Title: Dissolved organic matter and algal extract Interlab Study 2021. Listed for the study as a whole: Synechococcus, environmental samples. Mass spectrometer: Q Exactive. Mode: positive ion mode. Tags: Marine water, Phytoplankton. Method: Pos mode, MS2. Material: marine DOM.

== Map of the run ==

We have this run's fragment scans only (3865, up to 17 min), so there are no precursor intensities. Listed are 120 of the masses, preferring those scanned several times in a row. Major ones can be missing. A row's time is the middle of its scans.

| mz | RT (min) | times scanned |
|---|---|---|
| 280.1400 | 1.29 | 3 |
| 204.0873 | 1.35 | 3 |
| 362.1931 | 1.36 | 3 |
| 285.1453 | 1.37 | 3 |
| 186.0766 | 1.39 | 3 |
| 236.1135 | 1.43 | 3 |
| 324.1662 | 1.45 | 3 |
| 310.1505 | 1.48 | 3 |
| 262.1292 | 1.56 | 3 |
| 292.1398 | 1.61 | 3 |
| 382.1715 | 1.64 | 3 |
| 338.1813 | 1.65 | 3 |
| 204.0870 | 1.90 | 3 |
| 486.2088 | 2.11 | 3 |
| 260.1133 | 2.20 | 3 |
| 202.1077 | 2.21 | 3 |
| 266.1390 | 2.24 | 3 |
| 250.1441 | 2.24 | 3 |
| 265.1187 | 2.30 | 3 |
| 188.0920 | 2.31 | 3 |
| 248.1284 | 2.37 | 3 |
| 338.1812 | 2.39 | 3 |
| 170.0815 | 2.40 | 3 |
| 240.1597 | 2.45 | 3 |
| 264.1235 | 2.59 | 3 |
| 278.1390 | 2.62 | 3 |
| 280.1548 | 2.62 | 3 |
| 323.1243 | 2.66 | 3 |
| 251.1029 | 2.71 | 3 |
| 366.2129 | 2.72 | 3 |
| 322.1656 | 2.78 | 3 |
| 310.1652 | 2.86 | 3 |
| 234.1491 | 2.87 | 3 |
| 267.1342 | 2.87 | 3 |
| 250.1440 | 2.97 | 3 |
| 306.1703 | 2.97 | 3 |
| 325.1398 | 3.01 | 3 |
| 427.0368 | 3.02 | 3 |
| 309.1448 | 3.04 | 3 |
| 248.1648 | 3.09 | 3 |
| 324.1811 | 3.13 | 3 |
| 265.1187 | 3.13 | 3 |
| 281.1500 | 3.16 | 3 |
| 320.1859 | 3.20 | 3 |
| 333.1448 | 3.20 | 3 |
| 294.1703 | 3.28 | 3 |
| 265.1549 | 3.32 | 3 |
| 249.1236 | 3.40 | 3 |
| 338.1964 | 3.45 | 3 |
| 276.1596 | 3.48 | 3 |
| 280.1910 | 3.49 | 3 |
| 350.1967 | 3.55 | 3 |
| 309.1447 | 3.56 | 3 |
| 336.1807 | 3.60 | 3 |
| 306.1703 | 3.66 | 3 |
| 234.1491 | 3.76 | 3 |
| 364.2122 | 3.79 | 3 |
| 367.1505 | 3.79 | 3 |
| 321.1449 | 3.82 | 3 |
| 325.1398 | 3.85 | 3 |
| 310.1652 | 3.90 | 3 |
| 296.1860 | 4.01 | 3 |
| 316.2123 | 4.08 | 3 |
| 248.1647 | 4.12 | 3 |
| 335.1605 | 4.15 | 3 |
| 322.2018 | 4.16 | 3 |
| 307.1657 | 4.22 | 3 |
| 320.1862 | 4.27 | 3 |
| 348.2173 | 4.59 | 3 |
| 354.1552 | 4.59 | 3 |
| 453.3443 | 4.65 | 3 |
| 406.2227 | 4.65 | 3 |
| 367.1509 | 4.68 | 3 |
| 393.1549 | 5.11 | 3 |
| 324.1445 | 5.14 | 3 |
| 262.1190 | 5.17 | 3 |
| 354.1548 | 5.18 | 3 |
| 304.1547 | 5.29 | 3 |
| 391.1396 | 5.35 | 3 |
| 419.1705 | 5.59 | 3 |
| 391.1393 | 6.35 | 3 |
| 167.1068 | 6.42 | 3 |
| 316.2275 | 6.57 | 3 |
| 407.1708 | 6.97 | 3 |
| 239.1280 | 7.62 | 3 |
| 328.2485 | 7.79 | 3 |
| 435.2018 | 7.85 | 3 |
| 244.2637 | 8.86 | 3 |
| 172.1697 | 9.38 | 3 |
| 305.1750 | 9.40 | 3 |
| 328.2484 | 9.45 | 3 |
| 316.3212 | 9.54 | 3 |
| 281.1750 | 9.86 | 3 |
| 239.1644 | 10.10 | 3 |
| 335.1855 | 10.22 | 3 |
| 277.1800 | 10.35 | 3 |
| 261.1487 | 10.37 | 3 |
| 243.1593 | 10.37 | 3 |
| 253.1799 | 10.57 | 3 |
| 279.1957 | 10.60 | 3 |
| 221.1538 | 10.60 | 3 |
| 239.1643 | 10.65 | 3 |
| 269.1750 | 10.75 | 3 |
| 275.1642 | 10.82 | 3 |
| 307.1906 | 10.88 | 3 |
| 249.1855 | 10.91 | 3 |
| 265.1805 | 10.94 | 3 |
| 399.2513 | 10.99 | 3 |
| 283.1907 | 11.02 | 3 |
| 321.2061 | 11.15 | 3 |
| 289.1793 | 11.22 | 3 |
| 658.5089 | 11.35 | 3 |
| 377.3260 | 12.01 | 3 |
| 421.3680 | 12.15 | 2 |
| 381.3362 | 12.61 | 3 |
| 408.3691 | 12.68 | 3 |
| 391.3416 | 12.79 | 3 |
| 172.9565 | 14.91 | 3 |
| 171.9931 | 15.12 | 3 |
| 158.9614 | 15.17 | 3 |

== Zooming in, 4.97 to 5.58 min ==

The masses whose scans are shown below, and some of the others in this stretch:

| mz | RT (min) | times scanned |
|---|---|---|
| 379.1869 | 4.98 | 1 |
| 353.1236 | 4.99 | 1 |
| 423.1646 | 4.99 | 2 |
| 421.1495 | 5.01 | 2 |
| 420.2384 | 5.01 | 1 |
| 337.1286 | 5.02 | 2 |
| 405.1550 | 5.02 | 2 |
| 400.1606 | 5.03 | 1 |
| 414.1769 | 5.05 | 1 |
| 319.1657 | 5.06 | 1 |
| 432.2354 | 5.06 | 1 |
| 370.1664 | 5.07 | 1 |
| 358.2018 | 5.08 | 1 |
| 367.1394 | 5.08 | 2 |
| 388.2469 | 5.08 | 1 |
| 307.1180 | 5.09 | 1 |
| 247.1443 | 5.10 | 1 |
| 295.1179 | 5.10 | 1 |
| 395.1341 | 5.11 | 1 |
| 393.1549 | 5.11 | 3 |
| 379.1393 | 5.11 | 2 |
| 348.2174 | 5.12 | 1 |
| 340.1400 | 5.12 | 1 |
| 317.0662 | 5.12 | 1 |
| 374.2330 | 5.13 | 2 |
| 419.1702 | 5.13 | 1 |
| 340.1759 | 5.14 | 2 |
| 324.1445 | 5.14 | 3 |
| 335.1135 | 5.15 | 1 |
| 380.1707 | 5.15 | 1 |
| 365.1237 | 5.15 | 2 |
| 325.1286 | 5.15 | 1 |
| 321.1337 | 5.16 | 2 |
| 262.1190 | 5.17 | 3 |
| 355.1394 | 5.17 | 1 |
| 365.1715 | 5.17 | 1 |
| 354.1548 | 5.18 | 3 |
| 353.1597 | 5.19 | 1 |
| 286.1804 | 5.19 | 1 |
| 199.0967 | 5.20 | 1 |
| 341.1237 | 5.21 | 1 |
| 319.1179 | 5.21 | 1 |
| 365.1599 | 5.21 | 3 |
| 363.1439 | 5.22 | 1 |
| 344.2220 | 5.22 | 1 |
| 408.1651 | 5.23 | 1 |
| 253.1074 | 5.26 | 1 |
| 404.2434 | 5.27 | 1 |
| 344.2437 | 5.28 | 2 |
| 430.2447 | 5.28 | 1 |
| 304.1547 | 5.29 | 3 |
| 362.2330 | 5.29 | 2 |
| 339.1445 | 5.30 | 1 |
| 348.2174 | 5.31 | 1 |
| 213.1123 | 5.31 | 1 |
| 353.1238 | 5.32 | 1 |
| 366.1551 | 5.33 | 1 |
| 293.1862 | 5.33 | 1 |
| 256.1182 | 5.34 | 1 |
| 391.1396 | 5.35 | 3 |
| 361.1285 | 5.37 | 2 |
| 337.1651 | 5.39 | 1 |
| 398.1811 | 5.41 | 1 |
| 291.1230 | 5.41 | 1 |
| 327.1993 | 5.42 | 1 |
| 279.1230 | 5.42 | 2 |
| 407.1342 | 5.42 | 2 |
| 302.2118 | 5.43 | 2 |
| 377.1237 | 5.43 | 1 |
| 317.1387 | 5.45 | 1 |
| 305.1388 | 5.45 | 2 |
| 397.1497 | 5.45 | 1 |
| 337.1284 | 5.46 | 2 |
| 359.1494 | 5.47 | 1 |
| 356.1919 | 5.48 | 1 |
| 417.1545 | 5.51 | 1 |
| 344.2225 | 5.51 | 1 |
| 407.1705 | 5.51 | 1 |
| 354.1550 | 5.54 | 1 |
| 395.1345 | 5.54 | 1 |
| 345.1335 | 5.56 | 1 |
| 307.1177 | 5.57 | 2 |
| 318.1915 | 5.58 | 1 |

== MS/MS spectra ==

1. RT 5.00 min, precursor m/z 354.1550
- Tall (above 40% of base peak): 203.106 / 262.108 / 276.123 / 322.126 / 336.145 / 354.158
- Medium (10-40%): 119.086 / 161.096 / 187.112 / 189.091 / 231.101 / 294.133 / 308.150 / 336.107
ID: Ion formula probably C17H24NO7+.
Peaks: 119.086 = C9H11+; 161.096 = C11H13O+; 187.112 = C13H15O+; 262.108 = C14H16NO4+ loss of C3H8O3; 276.123 = C15H18NO4+ loss of C2H6O3; 308.150 = C16H22NO5+ loss of CH2O2; 336.145 = C17H22NO6+ loss of H2O; 354.158 = C17H24NO7+ (precursor)

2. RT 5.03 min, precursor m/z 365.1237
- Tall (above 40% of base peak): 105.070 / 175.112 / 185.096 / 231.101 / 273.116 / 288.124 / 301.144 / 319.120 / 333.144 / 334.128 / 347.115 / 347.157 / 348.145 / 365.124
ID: Ion formula probably C18H21O8+.
Peaks: 105.070 = C8H9+; 175.112 = C12H15O+; 185.096 = C13H13O+; 319.120 = C17H19O6+ loss of CH2O2; 347.115 = C18H19O7+ loss of H2O; 365.124 = C18H21O8+ (precursor)

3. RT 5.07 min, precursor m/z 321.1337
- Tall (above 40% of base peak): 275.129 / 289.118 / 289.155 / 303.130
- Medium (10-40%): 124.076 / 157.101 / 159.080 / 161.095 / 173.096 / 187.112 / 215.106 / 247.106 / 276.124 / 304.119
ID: Neutral losses: CH2O2 to 275.129, C6H10O5 to 159.080. Small ions: 157.101 C12H13+.

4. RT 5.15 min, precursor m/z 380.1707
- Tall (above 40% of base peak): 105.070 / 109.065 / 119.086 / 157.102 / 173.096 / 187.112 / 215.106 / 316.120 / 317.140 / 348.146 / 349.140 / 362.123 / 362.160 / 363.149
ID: Composition C19H26NO7+; not identified further.
Peaks: 105.070 = C8H9+; 109.065 = C7H9O+; 119.086 = C9H11+; 157.102 = C12H13+; 173.096 = C12H13O+; 187.112 = C13H15O+; 316.120 = C17H18NO5+; 317.140 = C18H21O5+ loss of CH5NO2; 348.146 = C18H22NO6+ loss of CH4O; 362.160 = C19H24NO6+ loss of H2O

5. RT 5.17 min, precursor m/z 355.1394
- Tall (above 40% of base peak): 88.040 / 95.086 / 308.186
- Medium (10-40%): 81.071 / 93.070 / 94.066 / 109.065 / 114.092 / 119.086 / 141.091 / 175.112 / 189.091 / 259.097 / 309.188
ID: Small ions: 119.086 C9H11+, 95.086 C7H11+, 94.066 C6H8N+, 93.070 C7H9+, 88.040 C3H6NO2+, 81.071 C6H9+.

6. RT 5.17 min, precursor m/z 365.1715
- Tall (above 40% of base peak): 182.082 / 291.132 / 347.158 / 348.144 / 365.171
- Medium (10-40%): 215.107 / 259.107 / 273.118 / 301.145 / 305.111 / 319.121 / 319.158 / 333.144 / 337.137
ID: Ion formula probably C18H25N2O6+. The call may need more than this one scan.
Peaks: 182.082 = C9H12NO3+; 215.107 = C14H15O2+; 259.107 = C11H17NO6+•; 333.144 = C17H21N2O5+ loss of CH4O; 348.144 = C18H22NO6+ loss of NH3; 365.171 = C18H25N2O6+ (precursor)

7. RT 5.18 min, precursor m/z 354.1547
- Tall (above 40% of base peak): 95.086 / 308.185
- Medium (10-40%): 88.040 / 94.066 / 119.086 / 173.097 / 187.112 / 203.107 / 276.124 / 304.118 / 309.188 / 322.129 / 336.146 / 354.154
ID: Composition C17H24NO7+; not identified further.
Peaks: 88.040 = C3H6NO2+; 94.066 = C6H8N+; 95.086 = C7H11+; 119.086 = C9H11+; 173.097 = C12H13O+; 187.112 = C13H15O+; 203.107 = C13H15O2+; 276.124 = C15H18NO4+ loss of C2H6O3; 304.118 = C16H18NO5+; 322.129 = C16H20NO6+ loss of CH4O; 336.146 = C17H22NO6+ loss of H2O; 354.154 = C17H24NO7+ (precursor)

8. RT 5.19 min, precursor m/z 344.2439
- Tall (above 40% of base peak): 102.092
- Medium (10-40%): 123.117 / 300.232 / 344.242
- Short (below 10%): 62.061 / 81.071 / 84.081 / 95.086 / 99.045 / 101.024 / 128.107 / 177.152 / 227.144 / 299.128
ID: Ion C18H34NO5+, likely [M+H]+ of C18H33NO5; structure open.
Peaks: 62.061 = C2H8NO+; 81.071 = C6H9+; 84.081 = C5H10N+; 99.045 = C5H7O2+; 101.024 = C4H5O3+; 102.092 = C5H12NO+; 123.117 = C9H15+; 128.107 = C7H14NO+; 344.242 = C18H34NO5+ (precursor)

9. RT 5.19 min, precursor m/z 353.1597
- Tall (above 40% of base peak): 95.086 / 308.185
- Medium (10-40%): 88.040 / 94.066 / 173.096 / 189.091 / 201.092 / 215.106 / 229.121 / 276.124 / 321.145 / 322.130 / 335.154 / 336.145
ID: Ion C18H25O7+, likely [M+H]+ of C18H24O7; structure open.

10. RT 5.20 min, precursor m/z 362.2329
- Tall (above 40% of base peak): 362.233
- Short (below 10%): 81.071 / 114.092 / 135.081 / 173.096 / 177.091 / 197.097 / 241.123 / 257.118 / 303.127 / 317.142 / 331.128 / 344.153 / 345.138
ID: Ion formula probably C21H32NO4+.
Peaks: 81.071 = C6H9+; 114.092 = C6H12NO+; 135.081 = C9H11O+; 173.096 = C12H13O+; 177.091 = C11H13O2+; 197.097 = C14H13O+; 362.233 = C21H32NO4+ (precursor)

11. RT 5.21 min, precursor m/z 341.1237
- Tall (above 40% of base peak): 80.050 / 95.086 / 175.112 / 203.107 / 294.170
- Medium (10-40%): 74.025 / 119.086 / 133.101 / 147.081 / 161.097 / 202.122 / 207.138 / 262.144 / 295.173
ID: Ion formula probably C16H21O8+. Another ion of the same compound would help confirm this.
Peaks: 95.086 = C7H11+; 119.086 = C9H11+; 147.081 = C10H11O+; 161.097 = C11H13O+; 175.112 = C12H15O+; 203.107 = C13H15O2+; 207.138 = C13H19O2+

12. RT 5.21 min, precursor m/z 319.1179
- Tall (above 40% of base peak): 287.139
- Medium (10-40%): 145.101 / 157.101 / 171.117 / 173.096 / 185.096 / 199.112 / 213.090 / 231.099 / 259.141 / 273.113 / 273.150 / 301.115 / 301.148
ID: Ion formula probably C17H19O6+.

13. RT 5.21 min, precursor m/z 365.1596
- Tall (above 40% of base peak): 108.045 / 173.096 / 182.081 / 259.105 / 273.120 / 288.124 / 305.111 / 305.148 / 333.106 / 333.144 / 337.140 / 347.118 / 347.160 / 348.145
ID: Composition C19H25O7+; not identified further. This scan alone may not settle the call.

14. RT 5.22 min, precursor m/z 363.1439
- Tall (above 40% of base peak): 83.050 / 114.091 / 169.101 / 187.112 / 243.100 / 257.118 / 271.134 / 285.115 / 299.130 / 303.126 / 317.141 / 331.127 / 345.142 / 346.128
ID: Ion C19H23O7+, likely [M+H]+ of C19H22O7; structure open.
Ranked candidates for C19H22O7 [M+H]+: Nagilactone C, CC(C)c1oc(=O)cc2c1C(O)C1OC(=O)C3(C)C(O)C4OC4C2(C)C13 10%; something else 90%
Peaks: 83.050 = C5H7O+; 187.112 = C13H15O+; 257.118 = C16H17O3+; 271.134 = C17H19O3+ loss of C2H4O4; 285.115 = C17H17O4+ loss of C2H6O3; 299.130 = C18H19O4+ loss of CH2O2 + H2O; 317.141 = C18H21O5+ loss of CH2O2

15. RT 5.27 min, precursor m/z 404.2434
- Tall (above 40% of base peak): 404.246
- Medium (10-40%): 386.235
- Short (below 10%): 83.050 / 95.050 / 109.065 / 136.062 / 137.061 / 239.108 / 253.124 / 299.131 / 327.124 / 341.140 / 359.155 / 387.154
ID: Ion formula probably C23H34NO5+.
Peaks: 83.050 = C5H7O+; 95.050 = C6H7O+; 109.065 = C7H9O+; 137.061 = C8H9O2+; 386.235 = C23H32NO4+ loss of H2O; 404.246 = C23H34NO5+ (precursor)

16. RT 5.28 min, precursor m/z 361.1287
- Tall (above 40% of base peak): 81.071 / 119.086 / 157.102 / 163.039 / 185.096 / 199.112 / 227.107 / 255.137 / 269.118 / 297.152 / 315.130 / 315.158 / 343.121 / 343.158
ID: Ion C17H22NaO7+, likely [M+Na]+ of C17H22O7; structure open. Another ion of the same compound would help confirm this.
Peaks: 81.071 = C6H9+; 119.086 = C9H11+; 157.102 = C12H13+; 163.039 = C9H7O3+; 185.096 = C13H13O+; 199.112 = C14H15O+; 227.107 = C15H15O2+; 255.137 = C15H20NaO2+; 269.118 = C17H17O3+

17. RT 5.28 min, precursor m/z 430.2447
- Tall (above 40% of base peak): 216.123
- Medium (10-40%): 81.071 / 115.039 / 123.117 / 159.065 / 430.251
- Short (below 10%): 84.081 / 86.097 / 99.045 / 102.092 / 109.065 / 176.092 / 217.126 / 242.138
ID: [M+H]+ of C21H35NO8, probably COC(=O)CCC(=O)OCCN1C(C)(C)CC(OC(=O)CCC(=O)OC)CC1(C)C.
Ranked candidates for C21H35NO8 [M+H]+: COC(=O)CCC(=O)OCCN1C(C)(C)CC(OC(=O)CCC(=O)OC)CC1(C)C 75%; something else 25%
Peaks: 81.071 = C6H9+; 84.081 = C5H10N+ tetrahydropyridinium (piperidine type); 86.097 = C5H12N+; 99.045 = C5H7O2+; 102.092 = C5H12NO+; 109.065 = C7H9O+; 115.039 = C5H7O3+ (piece *C(=O)CCC(=O)OC); 123.117 = C9H15+; 159.065 = C7H11O4+ (piece *CCOC(=O)CCC(=O)OC); 176.092 = C7H14NO4+; 216.123 = C10H18NO4+

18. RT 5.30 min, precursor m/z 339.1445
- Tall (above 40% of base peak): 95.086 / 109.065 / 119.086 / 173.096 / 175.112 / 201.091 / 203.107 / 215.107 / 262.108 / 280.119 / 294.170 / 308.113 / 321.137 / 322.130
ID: Appears at about the same time as scan 16, and the two masses fit one molecule, C17H22O7, as [M+Na]+ there and [M+H]+ here. So this ion is probably C17H23O7+.
Peaks: 95.086 = C7H11+; 109.065 = C7H9O+; 119.086 = C9H11+; 173.096 = C12H13O+; 175.112 = C12H15O+; 201.091 = C13H13O2+; 203.107 = C13H15O2+; 215.107 = C14H15O2+

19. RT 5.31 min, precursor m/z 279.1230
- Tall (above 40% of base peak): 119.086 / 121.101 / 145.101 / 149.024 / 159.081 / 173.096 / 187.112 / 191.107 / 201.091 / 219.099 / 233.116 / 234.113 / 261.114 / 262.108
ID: Ion C15H19O5+, likely [M+H]+ of C15H18O5; structure open.
Peaks: 119.086 = C9H11+; 145.101 = C11H13+; 149.024 = C8H5O3+; 159.081 = C11H11O+; 173.096 = C12H13O+; 187.112 = C13H15O+ loss of C2H4O4; 191.107 = C12H15O2+ loss of C3H4O3; 201.091 = C13H13O2+ loss of C2H6O3; 261.114 = C15H17O4+ loss of H2O

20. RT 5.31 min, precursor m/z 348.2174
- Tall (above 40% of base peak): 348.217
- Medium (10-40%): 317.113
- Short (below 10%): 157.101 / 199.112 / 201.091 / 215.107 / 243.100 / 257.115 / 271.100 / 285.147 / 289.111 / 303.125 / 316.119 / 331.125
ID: Ion C20H30NO4+, likely [M+NH4]+ of C20H26O4; structure open.
Peaks: 157.101 = C12H13+; 199.112 = C14H15O+; 201.091 = C13H13O2+; 215.107 = C14H15O2+; 348.217 = C20H30NO4+ (precursor)

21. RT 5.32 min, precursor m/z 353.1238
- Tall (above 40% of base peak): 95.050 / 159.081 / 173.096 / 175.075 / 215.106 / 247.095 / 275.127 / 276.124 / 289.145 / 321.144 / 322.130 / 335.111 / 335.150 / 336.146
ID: Ion C17H21O8+, likely [M+H]+ of C17H20O8; structure open.

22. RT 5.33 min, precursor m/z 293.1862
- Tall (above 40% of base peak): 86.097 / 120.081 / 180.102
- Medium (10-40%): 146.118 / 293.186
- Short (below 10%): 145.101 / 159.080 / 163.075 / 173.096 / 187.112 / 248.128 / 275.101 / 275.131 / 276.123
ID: [M+H]+ of C16H24N2O3; a weak lead is COC(=O)C(Cc1ccccc1)NC(=O)C(N)CC(C)C or something close to it. Likely class: Carboxylic acids and derivatives.
Ranked candidates for C16H24N2O3 [M+H]+: COC(=O)C(Cc1ccccc1)NC(=O)C(N)CC(C)C 39%; something else 61%
Peaks: 86.097 = C5H12N+; 120.081 = C8H10N+; 145.101 = C11H13+; 146.118 = C7H16NO2+; 159.080 = C11H11O+; 173.096 = C12H13O+; 180.102 = C10H14NO2+; 187.112 = C13H15O+; 248.128 = C14H18NO3+ loss of C2H7N; 293.186 = C16H25N2O3+ (precursor)

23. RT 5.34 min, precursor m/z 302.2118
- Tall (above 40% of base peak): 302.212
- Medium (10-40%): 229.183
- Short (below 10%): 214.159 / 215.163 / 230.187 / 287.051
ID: Ion formula probably C19H28NO2+.
Peaks: 214.159 = C15H20N+ loss of C4H8O2; 229.183 = C16H23N+•; 302.212 = C19H28NO2+ (precursor)

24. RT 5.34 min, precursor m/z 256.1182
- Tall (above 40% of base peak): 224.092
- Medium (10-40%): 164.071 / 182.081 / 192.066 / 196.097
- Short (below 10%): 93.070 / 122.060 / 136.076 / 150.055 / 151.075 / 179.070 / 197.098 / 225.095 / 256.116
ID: Reads as calcium adduct ion (CaC9H23NO3Na+).

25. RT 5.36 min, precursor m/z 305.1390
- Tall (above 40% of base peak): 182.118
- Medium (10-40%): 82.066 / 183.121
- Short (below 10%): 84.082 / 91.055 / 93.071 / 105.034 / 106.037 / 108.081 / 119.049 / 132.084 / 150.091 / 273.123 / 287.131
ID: Ion C17H21O5+, likely [M+H]+ of C17H20O5; structure open.

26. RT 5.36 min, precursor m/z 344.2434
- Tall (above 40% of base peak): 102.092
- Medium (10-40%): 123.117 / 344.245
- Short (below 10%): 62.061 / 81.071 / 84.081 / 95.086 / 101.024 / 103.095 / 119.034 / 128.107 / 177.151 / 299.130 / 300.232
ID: Ion C18H34NO5+, likely [M+H]+ of C18H33NO5; structure open.
Peaks: 62.061 = C2H8NO+; 81.071 = C6H9+; 84.081 = C5H10N+; 101.024 = C4H5O3+; 102.092 = C5H12NO+; 123.117 = C9H15+; 344.245 = C18H34NO5+ (precursor)

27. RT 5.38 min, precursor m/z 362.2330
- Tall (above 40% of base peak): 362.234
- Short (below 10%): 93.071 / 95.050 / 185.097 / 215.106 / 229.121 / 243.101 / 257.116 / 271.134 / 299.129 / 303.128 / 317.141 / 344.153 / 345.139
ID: Composition C21H32NO4+; not identified further.
Peaks: 93.071 = C7H9+; 95.050 = C6H7O+; 185.097 = C13H13O+; 215.106 = C14H15O2+; 362.234 = C21H32NO4+ (precursor)

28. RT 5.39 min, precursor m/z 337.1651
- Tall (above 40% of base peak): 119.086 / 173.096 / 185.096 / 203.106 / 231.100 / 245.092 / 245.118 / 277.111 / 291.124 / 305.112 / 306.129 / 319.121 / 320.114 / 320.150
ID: Ion C18H25O6+, likely [M+H]+ of C18H24O6; structure open.
Peaks: 119.086 = C9H11+; 173.096 = C12H13O+; 185.096 = C13H13O+; 203.106 = C13H15O2+; 245.118 = C15H17O3+ loss of C3H8O3; 291.124 = C16H19O5+ loss of C2H6O

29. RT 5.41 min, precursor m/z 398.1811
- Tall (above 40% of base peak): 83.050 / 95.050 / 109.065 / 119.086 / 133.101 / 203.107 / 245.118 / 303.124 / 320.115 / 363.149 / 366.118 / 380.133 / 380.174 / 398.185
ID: Composition C19H28NO8+; not identified further.
Peaks: 83.050 = C5H7O+; 95.050 = C6H7O+; 109.065 = C7H9O+; 119.086 = C9H11+; 203.107 = C13H15O2+; 245.118 = C15H17O3+; 303.124 = C17H19O5+; 320.115 = C16H18NO6+; 380.174 = C19H26NO7+ loss of H2O; 398.185 = C19H28NO8+ (precursor)

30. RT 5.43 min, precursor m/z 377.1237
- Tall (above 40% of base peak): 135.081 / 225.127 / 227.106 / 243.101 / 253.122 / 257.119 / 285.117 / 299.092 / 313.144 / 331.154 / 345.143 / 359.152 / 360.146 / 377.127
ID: Ion C19H21O8+, likely [M+H]+ of C19H20O8; structure open. This scan alone may not settle the call.
Peaks: 135.081 = C9H11O+; 225.127 = C16H17O+; 253.122 = C17H17O2+; 257.119 = C16H17O3+; 299.092 = C17H15O5+ loss of C2H6O3; 377.127 = C19H21O8+ (precursor)

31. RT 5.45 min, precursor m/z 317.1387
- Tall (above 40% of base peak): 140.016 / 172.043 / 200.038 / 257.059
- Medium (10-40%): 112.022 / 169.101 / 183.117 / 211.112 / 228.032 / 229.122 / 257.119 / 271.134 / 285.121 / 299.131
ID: Neutral losses: CH2O2 to 271.134, C2H4O2 to 257.119.

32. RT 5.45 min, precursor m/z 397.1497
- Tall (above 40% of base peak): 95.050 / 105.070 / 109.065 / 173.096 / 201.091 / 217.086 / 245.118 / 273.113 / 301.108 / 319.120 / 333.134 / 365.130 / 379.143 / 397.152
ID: Ion formula probably C19H25O9+.
Ranked candidates for C19H24O9 [M+H]+: Hirsutolide, CC(=O)OCC1=C2C(=CC3(C)CCC(O)(O3)C(C)(O)CC2OC(C)=O)OC1=O 13%; CC1=CC2OC3C(OC(=O)CCC(=O)O)CC(C)(C34CO4)C2(CO)C(O)C1=O 7%; CC(=O)OC1C(=O)C(C)=CC2OC3C(O)C(OC(C)=O)C(C)(C34CO4)C21CO 5%; something else 75%
Peaks: 95.050 = C6H7O+; 105.070 = C8H9+; 109.065 = C7H9O+; 173.096 = C12H13O+; 201.091 = C13H13O2+; 217.086 = C13H13O3+; 245.118 = C15H17O3+; 273.113 = C16H17O4+; 301.108 = C17H17O5+; 319.120 = C17H19O6+ loss of C2H6O3; 333.134 = C18H21O6+ loss of CH2O2 + H2O; 397.152 = C19H25O9+ (precursor)

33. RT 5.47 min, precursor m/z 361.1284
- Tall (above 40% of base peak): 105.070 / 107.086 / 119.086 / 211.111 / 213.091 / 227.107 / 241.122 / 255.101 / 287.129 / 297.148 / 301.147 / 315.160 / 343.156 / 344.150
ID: Composition C19H21O7+; not identified further.
Peaks: 105.070 = C8H9+; 107.086 = C8H11+; 119.086 = C9H11+; 213.091 = C14H13O2+; 227.107 = C15H15O2+; 241.122 = C16H17O2+; 287.129 = C17H19O4+ loss of C2H2O3

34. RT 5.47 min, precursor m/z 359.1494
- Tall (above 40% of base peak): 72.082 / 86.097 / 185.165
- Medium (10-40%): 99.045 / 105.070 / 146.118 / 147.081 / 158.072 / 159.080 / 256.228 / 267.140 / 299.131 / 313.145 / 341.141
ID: Neutral losses: CH2O2 to 313.145. Small ions: 105.070 C8H9+, 99.045 C5H7O2+, 86.097 C5H12N+, 72.082 C4H10N+.

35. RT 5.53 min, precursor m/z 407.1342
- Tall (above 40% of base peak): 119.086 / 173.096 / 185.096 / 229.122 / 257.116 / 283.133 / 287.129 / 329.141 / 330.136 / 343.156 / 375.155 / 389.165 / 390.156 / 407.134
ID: Ion C20H23O9+, likely [M+H]+ of C20H22O9; structure open.
Peaks: 119.086 = C9H11+; 173.096 = C12H13O+; 185.096 = C13H13O+; 229.122 = C15H17O2+; 283.133 = C18H19O3+; 287.129 = C17H19O4+; 329.141 = C19H21O5+ loss of CH2O4; 407.134 = C20H23O9+ (precursor)

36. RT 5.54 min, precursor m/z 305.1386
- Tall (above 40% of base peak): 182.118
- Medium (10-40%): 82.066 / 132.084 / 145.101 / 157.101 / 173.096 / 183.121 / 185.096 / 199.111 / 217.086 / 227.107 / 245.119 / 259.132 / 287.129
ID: Neutral losses: H2O to 287.129, C2H4O2 to 245.119, C5H8O4 to 173.096. Small ions: 157.101 C12H13+, 145.101 C11H13+, 82.066 C5H8N+.

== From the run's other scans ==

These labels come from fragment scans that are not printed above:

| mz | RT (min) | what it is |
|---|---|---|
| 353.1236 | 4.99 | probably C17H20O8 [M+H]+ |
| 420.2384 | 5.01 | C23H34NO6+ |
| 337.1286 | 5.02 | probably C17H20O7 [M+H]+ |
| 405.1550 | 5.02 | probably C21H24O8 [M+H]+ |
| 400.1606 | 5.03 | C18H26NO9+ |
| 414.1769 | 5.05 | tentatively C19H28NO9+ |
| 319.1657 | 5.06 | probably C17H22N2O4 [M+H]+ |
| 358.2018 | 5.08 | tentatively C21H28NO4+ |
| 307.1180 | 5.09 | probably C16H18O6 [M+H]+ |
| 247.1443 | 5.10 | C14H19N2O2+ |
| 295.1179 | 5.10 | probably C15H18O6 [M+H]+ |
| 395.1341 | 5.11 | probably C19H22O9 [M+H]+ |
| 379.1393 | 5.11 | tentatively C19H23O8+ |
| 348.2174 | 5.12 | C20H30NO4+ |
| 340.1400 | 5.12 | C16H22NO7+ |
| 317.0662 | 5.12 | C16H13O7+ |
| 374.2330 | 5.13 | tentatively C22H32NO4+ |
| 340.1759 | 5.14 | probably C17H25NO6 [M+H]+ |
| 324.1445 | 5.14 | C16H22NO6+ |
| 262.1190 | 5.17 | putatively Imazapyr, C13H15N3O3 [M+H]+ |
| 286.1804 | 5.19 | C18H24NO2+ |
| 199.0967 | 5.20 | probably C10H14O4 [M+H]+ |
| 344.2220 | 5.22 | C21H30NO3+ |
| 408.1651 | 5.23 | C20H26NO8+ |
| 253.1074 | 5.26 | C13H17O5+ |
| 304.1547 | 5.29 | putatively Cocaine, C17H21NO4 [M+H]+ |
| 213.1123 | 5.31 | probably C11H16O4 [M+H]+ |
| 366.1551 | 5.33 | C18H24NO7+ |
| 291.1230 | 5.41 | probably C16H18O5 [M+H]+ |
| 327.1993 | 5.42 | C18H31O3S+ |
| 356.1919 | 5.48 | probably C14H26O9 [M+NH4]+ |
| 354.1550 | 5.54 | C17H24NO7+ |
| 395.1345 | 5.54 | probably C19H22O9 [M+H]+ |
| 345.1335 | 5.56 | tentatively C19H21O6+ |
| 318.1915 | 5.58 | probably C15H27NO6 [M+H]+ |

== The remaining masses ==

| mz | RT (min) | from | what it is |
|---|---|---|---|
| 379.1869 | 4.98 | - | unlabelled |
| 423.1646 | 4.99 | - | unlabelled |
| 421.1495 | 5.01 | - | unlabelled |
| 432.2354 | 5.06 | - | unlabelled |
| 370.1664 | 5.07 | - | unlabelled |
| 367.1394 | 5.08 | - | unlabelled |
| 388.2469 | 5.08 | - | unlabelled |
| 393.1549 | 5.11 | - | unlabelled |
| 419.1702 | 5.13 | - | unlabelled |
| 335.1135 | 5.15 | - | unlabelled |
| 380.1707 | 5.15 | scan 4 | C19H26NO7+ |
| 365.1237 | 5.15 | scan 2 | tentatively C18H21O8+ |
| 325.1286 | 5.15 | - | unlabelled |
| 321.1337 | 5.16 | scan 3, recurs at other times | unlabelled (perhaps background, or a peak's tail) |
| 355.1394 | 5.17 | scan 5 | unlabelled |
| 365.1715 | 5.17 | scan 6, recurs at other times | tentatively C18H25N2O6+ (perhaps background, or a peak's tail) |
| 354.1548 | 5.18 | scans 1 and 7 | tentatively C17H24NO7+ |
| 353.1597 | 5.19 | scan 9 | probably C18H24O7 [M+H]+ |
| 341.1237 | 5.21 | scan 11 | tentatively C16H21O8+ |
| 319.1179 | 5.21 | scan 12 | tentatively C17H19O6+ |
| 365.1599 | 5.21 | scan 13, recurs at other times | probably C19H25O7+ (perhaps background, or a peak's tail) |
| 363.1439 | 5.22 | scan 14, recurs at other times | probably C19H22O7 [M+H]+ (perhaps background, or a peak's tail) |
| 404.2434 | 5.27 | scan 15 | tentatively C23H34NO5+ |
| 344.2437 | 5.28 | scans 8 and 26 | probably C18H33NO5 [M+H]+ |
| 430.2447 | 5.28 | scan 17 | likely COC(=O)CCC(=O)OCCN1C(C)(C)CC(OC(=O)CCC(=O)OC)CC1(C)C, C21H35NO8 [M+H]+, usually a lab contaminant |
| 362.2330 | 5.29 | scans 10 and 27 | tentatively C21H32NO4+ |
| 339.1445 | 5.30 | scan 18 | probably C17H22O7 [M+H]+ |
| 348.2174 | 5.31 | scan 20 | probably C20H26O4 [M+NH4]+ |
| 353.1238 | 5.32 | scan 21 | probably C17H20O8 [M+H]+ |
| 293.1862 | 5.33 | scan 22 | tentatively COC(=O)C(Cc1ccccc1)NC(=O)C(N)CC(C)C or an isomer, C16H24N2O3 [M+H]+ |
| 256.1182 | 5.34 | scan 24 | probably a calcium adduct ion |
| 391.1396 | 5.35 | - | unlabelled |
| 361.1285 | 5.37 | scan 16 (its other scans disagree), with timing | probably [M+Na]+ of the molecule that gives 339.1445 (C17H22O7) |
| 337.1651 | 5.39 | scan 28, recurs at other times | probably C18H24O6 [M+H]+ (perhaps background, or a peak's tail) |
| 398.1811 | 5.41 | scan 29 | C19H28NO8+ |
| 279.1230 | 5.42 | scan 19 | probably C15H18O5 [M+H]+ |
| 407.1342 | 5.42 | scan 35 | probably C20H22O9 [M+H]+ |
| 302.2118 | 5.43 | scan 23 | tentatively C19H28NO2+ |
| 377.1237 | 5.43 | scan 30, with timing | probably C19H20O8 [M+H]+, though it may just be [M+K]+ of the molecule that gives 356.1919 (C14H26O9) |
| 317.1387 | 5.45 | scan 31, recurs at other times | unlabelled (perhaps background, or a peak's tail) |
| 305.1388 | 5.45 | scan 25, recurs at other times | probably C17H20O5 [M+H]+ (perhaps background, or a peak's tail) |
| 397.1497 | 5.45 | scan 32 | tentatively C19H25O9+ |
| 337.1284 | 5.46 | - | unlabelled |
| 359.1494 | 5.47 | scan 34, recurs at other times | unlabelled (perhaps background, or a peak's tail) |
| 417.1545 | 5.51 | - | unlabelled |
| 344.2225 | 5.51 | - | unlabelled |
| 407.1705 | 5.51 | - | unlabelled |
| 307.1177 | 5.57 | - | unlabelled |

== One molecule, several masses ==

- At 5.30 min, 2 masses probably come from one molecule, C17H22O7: 339.1445 [M+H]+ and 361.1285 [M+Na]+.